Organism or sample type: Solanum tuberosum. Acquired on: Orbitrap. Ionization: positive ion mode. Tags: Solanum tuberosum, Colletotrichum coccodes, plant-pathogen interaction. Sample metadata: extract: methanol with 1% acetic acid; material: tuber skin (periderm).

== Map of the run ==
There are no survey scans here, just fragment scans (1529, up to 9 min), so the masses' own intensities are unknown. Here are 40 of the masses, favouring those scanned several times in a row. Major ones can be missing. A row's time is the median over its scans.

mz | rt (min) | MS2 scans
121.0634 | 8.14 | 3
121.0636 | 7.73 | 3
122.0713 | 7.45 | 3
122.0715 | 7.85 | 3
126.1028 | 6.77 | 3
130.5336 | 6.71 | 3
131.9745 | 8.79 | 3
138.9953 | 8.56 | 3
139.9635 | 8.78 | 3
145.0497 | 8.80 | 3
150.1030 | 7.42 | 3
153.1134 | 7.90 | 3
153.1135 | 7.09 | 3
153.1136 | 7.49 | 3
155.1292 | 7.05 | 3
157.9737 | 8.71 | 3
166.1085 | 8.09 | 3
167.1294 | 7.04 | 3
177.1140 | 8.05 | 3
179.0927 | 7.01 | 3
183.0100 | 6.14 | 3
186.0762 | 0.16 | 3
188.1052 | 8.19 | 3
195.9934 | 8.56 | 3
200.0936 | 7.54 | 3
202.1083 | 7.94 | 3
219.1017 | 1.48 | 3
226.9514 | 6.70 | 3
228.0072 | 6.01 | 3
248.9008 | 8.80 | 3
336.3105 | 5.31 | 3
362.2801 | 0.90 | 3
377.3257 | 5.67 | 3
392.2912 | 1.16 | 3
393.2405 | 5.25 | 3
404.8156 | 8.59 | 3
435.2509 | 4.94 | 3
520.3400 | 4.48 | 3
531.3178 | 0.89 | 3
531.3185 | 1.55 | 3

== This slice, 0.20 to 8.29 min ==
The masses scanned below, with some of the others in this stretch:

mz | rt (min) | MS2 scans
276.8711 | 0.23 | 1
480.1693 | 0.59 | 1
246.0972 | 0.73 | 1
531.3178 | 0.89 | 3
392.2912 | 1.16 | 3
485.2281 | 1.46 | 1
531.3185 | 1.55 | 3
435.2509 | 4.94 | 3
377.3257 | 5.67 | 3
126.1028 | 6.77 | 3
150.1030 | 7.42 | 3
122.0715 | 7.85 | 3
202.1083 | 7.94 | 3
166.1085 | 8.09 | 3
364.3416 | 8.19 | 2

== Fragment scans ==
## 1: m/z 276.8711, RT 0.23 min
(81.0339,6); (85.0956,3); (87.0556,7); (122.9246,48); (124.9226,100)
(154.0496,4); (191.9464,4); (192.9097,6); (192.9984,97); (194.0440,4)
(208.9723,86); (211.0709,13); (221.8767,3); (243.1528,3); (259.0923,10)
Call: Unknown.

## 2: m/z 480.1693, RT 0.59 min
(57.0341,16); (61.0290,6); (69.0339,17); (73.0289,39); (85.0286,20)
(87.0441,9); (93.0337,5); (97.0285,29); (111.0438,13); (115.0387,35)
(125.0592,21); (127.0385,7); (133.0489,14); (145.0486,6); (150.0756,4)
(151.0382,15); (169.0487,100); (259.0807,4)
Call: Ion C19H30NO13+, likely [M+NH4]+ of C19H26O13; structure open.
Annotated peaks: 57.0341: C3H5O+; 61.0290: C2H5O2+; 69.0339: C4H5O+; 73.0289: C3H5O2+; 85.0286: C4H5O2+; 87.0441: C4H7O2+; 93.0337: C6H5O+; 97.0285: C5H5O2+; 111.0438: C6H7O2+; 115.0387: C5H7O3+; 125.0592: C7H9O2+; 127.0385: C6H7O3+; 133.0489: C5H9O4+; 150.0756: C5H12NO4+

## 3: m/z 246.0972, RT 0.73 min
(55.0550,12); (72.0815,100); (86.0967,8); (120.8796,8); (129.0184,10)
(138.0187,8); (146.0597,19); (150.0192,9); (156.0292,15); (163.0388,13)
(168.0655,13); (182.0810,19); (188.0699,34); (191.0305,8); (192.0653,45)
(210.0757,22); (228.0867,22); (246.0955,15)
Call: Ion C10H16NO6+, likely [M+H]+ of C10H15NO6; structure open.
Annotated peaks: 55.0550: C4H7+; 72.0815: C4H10N+; 86.0967: C5H12N+; 129.0184: C5H5O4+; 146.0597: C9H8NO+; 150.0192: C7H4NO3+; 156.0292: C6H6NO4+ (loss of C4H10O2); 163.0388: C9H7O3+; 168.0655: C8H10NO3+ (loss of C2H6O3); 182.0810: C9H12NO3+ (loss of CH2O2 + H2O); 192.0653: C10H10NO3+ (loss of 3 H2O); 210.0757: C10H12NO4+ (loss of 2 H2O); 228.0867: C10H14NO5+ (loss of H2O); 246.0955: C10H16NO6+ precursor

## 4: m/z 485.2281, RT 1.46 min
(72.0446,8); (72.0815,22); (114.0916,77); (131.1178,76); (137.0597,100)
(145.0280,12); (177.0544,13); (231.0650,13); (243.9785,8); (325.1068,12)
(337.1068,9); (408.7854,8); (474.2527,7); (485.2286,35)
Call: Low-mass fragments fit 72.0815 C4H10N+, 72.0446 C3H6NO+. Ranked ion formulas (unconfirmed): C26H33N2O7+ 0.37.

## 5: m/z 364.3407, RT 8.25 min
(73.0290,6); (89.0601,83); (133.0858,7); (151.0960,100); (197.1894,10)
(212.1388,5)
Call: [M+NH4]+ of C20H42O4; a weak lead is 2-[2-(2-tetradecoxyethoxy)ethoxy]ethanol, CCCCCCCCCCCCCCOCCOCCOCCO or something close to it. Likely class: Organooxygen compounds.
Annotated peaks: 73.0290: C3H5O2+; 151.0960: C6H15O4+; 197.1894: C13H25O+

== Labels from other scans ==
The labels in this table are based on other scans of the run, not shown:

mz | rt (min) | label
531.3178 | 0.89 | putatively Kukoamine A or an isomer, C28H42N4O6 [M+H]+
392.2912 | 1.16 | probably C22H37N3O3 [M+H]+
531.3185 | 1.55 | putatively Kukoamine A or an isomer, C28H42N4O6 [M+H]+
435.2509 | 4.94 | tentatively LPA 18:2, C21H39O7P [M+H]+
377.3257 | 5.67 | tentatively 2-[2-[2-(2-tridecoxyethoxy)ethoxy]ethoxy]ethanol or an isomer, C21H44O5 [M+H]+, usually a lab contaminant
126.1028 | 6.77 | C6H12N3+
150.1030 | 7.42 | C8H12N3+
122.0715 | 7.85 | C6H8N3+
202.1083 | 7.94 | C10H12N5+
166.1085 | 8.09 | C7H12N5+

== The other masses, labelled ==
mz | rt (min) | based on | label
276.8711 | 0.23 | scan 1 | unassigned
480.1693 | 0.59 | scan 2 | probably C19H26O13 [M+NH4]+
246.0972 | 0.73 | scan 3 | probably C10H15NO6 [M+H]+
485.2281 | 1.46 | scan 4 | unassigned
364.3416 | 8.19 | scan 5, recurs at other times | tentatively 2-[2-(2-tetradecoxyethoxy)ethoxy]ethanol or an isomer, C20H42O4 [M+NH4]+, usually a lab contaminant (perhaps background, or a peak's tail)